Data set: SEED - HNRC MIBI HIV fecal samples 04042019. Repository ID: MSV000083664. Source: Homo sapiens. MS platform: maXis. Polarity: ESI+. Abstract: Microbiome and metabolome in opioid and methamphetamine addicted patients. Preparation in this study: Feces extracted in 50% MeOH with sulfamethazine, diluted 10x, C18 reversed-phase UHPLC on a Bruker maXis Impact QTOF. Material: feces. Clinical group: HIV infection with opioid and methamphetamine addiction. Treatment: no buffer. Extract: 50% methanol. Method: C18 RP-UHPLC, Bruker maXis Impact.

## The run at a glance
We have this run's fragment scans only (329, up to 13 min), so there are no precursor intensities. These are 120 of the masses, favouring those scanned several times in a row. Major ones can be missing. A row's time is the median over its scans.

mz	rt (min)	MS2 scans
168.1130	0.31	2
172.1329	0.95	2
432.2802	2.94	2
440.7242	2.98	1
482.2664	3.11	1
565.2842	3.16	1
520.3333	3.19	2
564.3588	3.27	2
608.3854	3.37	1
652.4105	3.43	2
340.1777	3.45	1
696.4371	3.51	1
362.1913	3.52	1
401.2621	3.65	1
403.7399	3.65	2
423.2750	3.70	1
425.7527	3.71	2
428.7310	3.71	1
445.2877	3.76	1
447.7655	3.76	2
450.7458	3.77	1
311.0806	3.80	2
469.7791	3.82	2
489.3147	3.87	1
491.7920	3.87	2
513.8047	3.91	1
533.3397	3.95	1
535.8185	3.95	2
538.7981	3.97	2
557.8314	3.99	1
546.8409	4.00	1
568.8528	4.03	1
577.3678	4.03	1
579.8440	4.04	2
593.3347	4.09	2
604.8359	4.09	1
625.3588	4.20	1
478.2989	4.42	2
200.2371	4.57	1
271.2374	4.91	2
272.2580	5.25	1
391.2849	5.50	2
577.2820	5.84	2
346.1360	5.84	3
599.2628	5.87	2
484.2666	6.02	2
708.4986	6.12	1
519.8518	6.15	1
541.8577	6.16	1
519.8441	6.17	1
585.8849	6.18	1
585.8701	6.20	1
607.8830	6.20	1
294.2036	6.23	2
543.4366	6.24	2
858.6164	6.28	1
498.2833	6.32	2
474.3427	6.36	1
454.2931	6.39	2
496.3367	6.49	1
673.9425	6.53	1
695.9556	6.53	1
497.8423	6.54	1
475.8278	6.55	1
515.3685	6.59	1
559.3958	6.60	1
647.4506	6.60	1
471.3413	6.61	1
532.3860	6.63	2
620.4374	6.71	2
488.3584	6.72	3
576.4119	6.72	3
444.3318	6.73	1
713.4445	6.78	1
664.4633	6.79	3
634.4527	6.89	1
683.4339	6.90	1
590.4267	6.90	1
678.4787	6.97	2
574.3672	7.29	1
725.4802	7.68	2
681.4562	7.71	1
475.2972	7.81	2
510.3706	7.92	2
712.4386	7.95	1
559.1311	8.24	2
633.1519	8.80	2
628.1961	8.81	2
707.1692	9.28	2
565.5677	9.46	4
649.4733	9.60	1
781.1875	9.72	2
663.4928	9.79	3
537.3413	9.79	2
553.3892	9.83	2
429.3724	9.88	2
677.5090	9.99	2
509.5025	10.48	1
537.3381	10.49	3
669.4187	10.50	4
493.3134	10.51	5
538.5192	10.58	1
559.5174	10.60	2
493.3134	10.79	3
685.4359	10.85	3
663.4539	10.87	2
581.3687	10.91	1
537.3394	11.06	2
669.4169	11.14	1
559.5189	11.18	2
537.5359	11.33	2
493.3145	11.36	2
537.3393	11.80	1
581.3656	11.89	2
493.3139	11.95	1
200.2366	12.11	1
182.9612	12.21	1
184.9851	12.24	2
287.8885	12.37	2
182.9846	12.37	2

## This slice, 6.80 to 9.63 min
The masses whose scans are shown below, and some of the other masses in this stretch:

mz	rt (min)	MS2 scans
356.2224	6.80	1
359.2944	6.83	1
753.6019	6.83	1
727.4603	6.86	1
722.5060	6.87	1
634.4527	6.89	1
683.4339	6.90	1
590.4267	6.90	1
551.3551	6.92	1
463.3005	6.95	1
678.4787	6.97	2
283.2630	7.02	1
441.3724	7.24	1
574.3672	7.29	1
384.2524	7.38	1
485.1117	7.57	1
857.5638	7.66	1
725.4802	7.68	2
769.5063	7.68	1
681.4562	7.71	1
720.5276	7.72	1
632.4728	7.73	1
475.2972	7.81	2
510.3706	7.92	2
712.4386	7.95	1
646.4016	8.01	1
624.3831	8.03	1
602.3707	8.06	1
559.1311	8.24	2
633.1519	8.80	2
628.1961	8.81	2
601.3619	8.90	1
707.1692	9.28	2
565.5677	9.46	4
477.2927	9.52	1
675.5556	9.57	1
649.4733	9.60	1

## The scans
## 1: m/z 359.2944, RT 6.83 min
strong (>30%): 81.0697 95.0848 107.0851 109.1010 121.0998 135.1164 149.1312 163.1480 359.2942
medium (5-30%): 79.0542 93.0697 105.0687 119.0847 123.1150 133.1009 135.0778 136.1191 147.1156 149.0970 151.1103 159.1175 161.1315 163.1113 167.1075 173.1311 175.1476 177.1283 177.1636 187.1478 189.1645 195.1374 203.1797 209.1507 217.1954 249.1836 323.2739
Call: Tentatively Lithocholic acid, CC(CCC(=O)O)C1CCC2C3CCC4CC(O)CCC4(C)C3CCC12C (C24H40O3, [M+H-H2O]+).
Annotated peaks:
  m/z 79.0542 C6H7+
  m/z 81.0697 C6H9+
  m/z 93.0697 C7H9+
  m/z 95.0848 C7H11+
  m/z 105.0687 C8H9+
  m/z 107.0851 C8H11+
  m/z 109.1010 C8H13+
  m/z 119.0847 C9H11+
  m/z 121.0998 C9H13+
  m/z 133.1009 C10H13+
  m/z 135.1164 C10H15+
  m/z 147.1156 C11H15+
  m/z 149.1312 C11H17+
  m/z 151.1103 C10H15O+
  m/z 161.1315 C12H17+ (C12H22O2 lost)
  m/z 163.1113 C11H15O+ (C13H24O lost)
  m/z 163.1480 C12H19+ (C12H20O2 lost)
  m/z 173.1311 C13H17+ (C11H22O2 lost)
  m/z 175.1476 C13H19+ (C11H20O2 lost)
  m/z 177.1636 C13H21+ (C11H18O2 lost)
  m/z 187.1478 C14H19+ (C10H20O2 lost)
  m/z 195.1374 C12H19O2+ (C12H20 lost)
  m/z 203.1797 C15H23+ (C9H16O2 lost)
  m/z 249.1836 C16H25O2+ (C8H14 lost)
  m/z 359.2942 C24H39O2+ precursor
Ranked candidates for C24H40O3 [M+H-H2O]+:
  Lithocholic acid, CC(CCC(=O)O)C1CCC2C3CCC4CC(O)CCC4(C)C3CCC12C: 0.60
  CC(CCC(=O)O)C1CCC2C3CCC4CCCC(O)C4(C)C3CCC12C: 0.04
  7alpha-Hydroxy-5beta-cholan-24-oic Acid, CC(CCC(=O)O)C1CCC2C3C(O)CC4CCCCC4(C)C3CCC12C: 0.03
  not listed: 0.33

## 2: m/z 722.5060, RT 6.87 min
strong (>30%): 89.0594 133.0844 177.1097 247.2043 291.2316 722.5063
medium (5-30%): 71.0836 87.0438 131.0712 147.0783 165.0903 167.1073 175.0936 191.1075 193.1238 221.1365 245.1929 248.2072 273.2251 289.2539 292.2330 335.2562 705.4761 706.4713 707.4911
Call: The ion is C37H72NO12+.
Annotated peaks:
  m/z 87.0438 C4H7O2+
  m/z 89.0594 C4H9O2+
  m/z 165.0903 C10H13O2+
  m/z 221.1365 C10H21O5+
  m/z 247.2043 C17H27O+
  m/z 291.2316 C19H31O2+
  m/z 335.2562 C21H35O3+
  m/z 705.4761 C37H69O12+ (NH3 lost)
  m/z 706.4713 C36H68NO12+ (CH4 lost)
  m/z 722.5063 C37H72NO12+ precursor

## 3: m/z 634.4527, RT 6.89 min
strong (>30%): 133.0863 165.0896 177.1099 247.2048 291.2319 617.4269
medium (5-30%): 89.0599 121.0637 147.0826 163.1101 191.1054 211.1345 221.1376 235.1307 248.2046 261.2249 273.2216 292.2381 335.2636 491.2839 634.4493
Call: Tentatively Nonoxynol-9, CCCCCCCCCc1ccc(OCCOCCOCCOCCOCCOCCOCCOCCOCCO)cc1 (C33H60O10, [M+NH4]+). Likely class: Phenol ethers.
Annotated peaks:
  m/z 89.0599 C4H9O2+
  m/z 121.0637 C8H9O+
  m/z 133.0863 C6H13O3+
  m/z 165.0896 C10H13O2+
  m/z 191.1054 C12H15O2+
  m/z 211.1345 C15H17N+•
  m/z 221.1376 C10H21O5+
  m/z 247.2048 C17H27O+
  m/z 273.2216 C19H29O+
  m/z 291.2319 C19H31O2+
  m/z 491.2839 C24H43O10+ (C9H21N lost)
  m/z 634.4493 C33H64NO10+ precursor
Ranked candidates for C33H60O10 [M+NH4]+:
  Nonoxynol-9, CCCCCCCCCc1ccc(OCCOCCOCCOCCOCCOCCOCCOCCOCCO)cc1: 0.53
  CCC(C)CCC(CC)c1ccc(OCCOCCOCCOCCOCCOCCOCCOCCOCCO)cc1: 0.07
  CCC(C)CC(C)(CC)c1ccc(OCCOCCOCCOCCOCCOCCOCCOCCOCCO)cc1: 0.06
  CCCCCCC(C)(C)c1ccc(OCCOCCOCCOCCOCCOCCOCCOCCOCCO)cc1: 0.05
  not listed: 0.29

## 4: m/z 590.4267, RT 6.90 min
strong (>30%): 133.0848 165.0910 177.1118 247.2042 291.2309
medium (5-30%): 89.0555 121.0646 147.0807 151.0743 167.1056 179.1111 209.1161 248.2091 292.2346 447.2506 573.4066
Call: Tentatively CCCCCCCCCc1ccc(OCCOCCOCCOCCOCCOCCOCCOCCO)cc1 or a related isomer (C31H56O9, [M+NH4]+).
Annotated peaks:
  m/z 121.0646 C8H9O+
  m/z 147.0807 C10H11O+
  m/z 151.0743 C9H11O2+
  m/z 165.0910 C10H13O2+
  m/z 167.1056 C10H15O2+
  m/z 209.1161 C12H17O3+
  m/z 247.2042 C17H27O+
  m/z 291.2309 C19H31O2+
Ranked candidates for C31H56O9 [M+NH4]+:
  CCCCCCC(C)(C)c1ccc(OCCOCCOCCOCCOCCOCCOCCOCCO)cc1: 0.19
  CCCCCCCCCc1ccc(OCCOCCOCCOCCOCCOCCOCCOCCO)cc1: 0.19
  not listed: 0.62

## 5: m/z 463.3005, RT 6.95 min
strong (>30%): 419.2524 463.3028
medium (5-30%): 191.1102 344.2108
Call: Ion formula probably C25H44NaO6+. This scan alone may not settle the call.

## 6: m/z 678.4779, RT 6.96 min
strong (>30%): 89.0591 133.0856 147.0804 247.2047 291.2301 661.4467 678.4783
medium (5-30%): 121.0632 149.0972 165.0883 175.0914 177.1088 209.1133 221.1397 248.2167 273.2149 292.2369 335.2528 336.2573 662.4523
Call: Tentatively CCCCCCCCCc1ccc(OCCOCCOCCOCCOCCOCCOCCOCCOCCOCCO)cc1 or a related isomer (C35H64O11, [M+NH4]+).
Annotated peaks:
  m/z 89.0591 C4H9O2+
  m/z 133.0856 C6H13O3+
  m/z 147.0804 C10H11O+
  m/z 247.2047 C17H27O+
  m/z 291.2301 C19H31O2+
  m/z 661.4467 C35H65O11+ (NH3 lost)
  m/z 678.4783 C35H68NO11+ precursor
Ranked candidates for C35H64O11 [M+NH4]+:
  CCCCCCCCCc1ccc(OCCOCCOCCOCCOCCOCCOCCOCCOCCOCCO)cc1: 0.27
  CCCCCCC(C)(C)c1ccc(OCCOCCOCCOCCOCCOCCOCCOCCOCCOCCO)cc1: 0.16
  CC(C)CC(C)CC(C)c1ccc(OCCOCCOCCOCCOCCOCCOCCOCCOCCOCCO)cc1: 0.04
  not listed: 0.53

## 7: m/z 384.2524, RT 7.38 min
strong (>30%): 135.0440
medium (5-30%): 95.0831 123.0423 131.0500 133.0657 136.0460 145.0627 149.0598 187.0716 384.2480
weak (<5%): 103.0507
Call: The ion is C24H34NO3+. This scan alone may not settle the call.
Annotated peaks:
  m/z 135.0440 C8H7O2+
  m/z 149.0598 C9H9O2+
  m/z 384.2480 C24H34NO3+ precursor

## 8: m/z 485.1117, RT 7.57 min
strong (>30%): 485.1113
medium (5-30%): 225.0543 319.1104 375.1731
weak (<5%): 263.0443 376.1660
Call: The ion is C23H21F3N2NaO3S+. Another ion of the same compound would help confirm this.

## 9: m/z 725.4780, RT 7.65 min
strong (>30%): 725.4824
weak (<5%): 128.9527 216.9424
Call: Ion formula probably C38H70NaO11+. Another ion of the same compound would help confirm this.

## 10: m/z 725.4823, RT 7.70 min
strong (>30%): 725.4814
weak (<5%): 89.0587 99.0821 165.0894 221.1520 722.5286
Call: Ion formula probably C40H69O11+.
Annotated peaks:
  m/z 165.0894 C10H13O2+
  m/z 221.1520 C14H21O2+
  m/z 725.4814 C40H69O11+ precursor
Ranked candidates for C40H68O11 [M+H]+:
  Nigericin, COC1CC(CC2CCC(C)C(C(C)C(=O)O)O2)OC2(OC(C)(C3CCC(C)(C4OC(C5OC(O)(CO)C(C)CC5C)CC4C)O3)CC2C)C1C: 0.27
  not listed: 0.73

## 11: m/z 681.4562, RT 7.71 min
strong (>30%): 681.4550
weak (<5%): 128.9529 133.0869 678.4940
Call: The ion is C36H66NaO10+. Another ion of the same compound would help confirm this.

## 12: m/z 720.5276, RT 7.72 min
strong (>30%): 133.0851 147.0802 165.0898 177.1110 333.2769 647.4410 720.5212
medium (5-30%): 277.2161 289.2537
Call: Ion C38H74NO11+, likely [M+NH4]+ of C38H70O11; structure open. This scan alone may not settle the call.
Annotated peaks:
  m/z 147.0802 C10H11O+
  m/z 165.0898 C10H13O2+
  m/z 277.2161 C18H29O2+
  m/z 333.2769 C22H37O2+
  m/z 720.5212 C38H74NO11+ precursor

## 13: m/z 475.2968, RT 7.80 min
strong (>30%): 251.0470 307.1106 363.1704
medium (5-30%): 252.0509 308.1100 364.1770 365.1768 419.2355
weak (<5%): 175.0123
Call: Ion C28H44O4P+, likely [M+H]+ of C28H43O4P; structure open.
Annotated peaks:
  m/z 363.1704 C20H28O4P+ (C8H16 lost)
  m/z 364.1770 C20H29O4P+•

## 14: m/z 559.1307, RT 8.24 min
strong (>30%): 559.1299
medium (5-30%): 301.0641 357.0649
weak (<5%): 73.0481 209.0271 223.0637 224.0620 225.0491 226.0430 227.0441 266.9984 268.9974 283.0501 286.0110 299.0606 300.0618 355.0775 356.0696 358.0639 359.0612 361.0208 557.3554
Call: Reads as siloxane background ion. This scan alone may not settle the call.

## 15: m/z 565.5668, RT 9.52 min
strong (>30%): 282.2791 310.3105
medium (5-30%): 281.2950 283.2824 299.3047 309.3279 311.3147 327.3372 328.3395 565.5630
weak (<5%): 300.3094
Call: Likely N-[2-(hexadecanoylamino)ethyl]octadecanamide, CCCCCCCCCCCCCCCCCC(=O)NCCNC(=O)CCCCCCCCCCCCCCC or a close isomer (C36H72N2O2, [M+H]+).
Annotated peaks:
  m/z 281.2950 C18H37N2+
  m/z 282.2791 C18H36NO+
  m/z 299.3047 C18H39N2O+
  m/z 310.3105 C20H40NO+
  m/z 327.3372 C20H43N2O+
  m/z 565.5630 C36H73N2O2+ precursor

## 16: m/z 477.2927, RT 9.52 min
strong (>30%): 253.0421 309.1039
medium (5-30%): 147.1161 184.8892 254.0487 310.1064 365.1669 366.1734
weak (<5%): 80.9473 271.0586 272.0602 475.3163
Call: Ranked ion formulas (unconfirmed): C30H41N2OS+, score 0.17. Low-mass fragments fit 147.1161 C11H15+.

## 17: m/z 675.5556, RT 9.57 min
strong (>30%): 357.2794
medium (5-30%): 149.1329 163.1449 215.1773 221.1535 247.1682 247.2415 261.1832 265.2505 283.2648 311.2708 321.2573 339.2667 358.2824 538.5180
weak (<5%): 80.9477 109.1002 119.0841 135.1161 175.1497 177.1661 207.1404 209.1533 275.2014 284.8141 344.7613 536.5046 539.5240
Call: Ion formula probably C42H75O6+. This scan alone may not settle the call.

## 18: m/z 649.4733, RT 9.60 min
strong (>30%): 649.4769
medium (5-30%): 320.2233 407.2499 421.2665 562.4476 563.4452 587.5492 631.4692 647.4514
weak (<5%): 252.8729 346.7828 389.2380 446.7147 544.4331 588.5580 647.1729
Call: The ion is C35H66N2NaO7+. This scan alone may not settle the call.

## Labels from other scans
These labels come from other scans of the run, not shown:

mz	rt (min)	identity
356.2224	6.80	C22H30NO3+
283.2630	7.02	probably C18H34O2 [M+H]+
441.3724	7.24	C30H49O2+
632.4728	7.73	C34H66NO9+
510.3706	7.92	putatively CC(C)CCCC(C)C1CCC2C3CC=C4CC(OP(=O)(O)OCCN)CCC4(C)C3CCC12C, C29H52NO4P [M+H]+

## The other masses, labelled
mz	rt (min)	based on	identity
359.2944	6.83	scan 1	tentatively Lithocholic acid, C24H40O3 [M+H-H2O]+
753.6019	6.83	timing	probably [2M+H]+ of the molecule that gives 359.2944 (tentatively Lithocholic acid)
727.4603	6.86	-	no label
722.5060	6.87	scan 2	C37H72NO12+
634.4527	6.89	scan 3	tentatively Nonoxynol-9, C33H60O10 [M+NH4]+, usually a lab contaminant
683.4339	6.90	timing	probably [M+Na]+ of the molecule that gives 678.4787 (C35H64O11), usually a lab contaminant
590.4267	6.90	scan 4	tentatively CCCCCCCCCc1ccc(OCCOCCOCCOCCOCCOCCOCCOCCO)cc1 or an isomer, C31H56O9 [M+NH4]+, usually a lab contaminant
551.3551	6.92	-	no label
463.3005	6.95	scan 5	tentatively C25H44NaO6+
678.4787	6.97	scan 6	tentatively CCCCCCCCCc1ccc(OCCOCCOCCOCCOCCOCCOCCOCCOCCOCCO)cc1 or an isomer, C35H64O11 [M+NH4]+, usually a lab contaminant
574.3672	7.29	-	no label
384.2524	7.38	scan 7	probably C24H34NO3+
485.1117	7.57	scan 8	probably C23H21F3N2NaO3S+
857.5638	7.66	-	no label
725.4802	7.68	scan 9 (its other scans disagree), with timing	probably [M+Na]+ of the molecule that gives 720.5276 (C38H70O11)
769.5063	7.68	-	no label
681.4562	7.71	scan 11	probably C36H66NaO10+
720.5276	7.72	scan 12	probably C38H70O11 [M+NH4]+
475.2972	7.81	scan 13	probably C28H43O4P [M+H]+
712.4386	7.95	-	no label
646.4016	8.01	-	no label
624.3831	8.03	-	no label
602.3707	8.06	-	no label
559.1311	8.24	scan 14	probably a siloxane background ion
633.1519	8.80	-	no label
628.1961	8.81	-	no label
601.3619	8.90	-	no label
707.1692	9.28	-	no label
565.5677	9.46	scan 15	likely N-[2-(hexadecanoylamino)ethyl]octadecanamide or an isomer, C36H72N2O2 [M+H]+, usually a lab contaminant
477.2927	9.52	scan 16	no label
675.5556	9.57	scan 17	tentatively C42H75O6+
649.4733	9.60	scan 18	probably C35H66N2NaO7+

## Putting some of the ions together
- At 6.83 min, 2 masses probably come from one molecule, tentatively Lithocholic acid (C24H40O3): 359.2944 [M+H-H2O]+ and 753.6019 [2M+H]+.
- At 6.97 min, 2 masses probably come from one molecule, tentatively CCCCCCCCCc1ccc(OCCOCCOCCOCCOCCOCCOCCOCCOCCOCCO)cc1 or an isomer (C35H64O11), usually a lab contaminant: 678.4787 [M+NH4]+ and 683.4339 [M+Na]+.
- At 7.72 min, 2 masses probably come from one molecule, C38H70O11: 720.5276 [M+NH4]+ and 725.4802 [M+Na]+.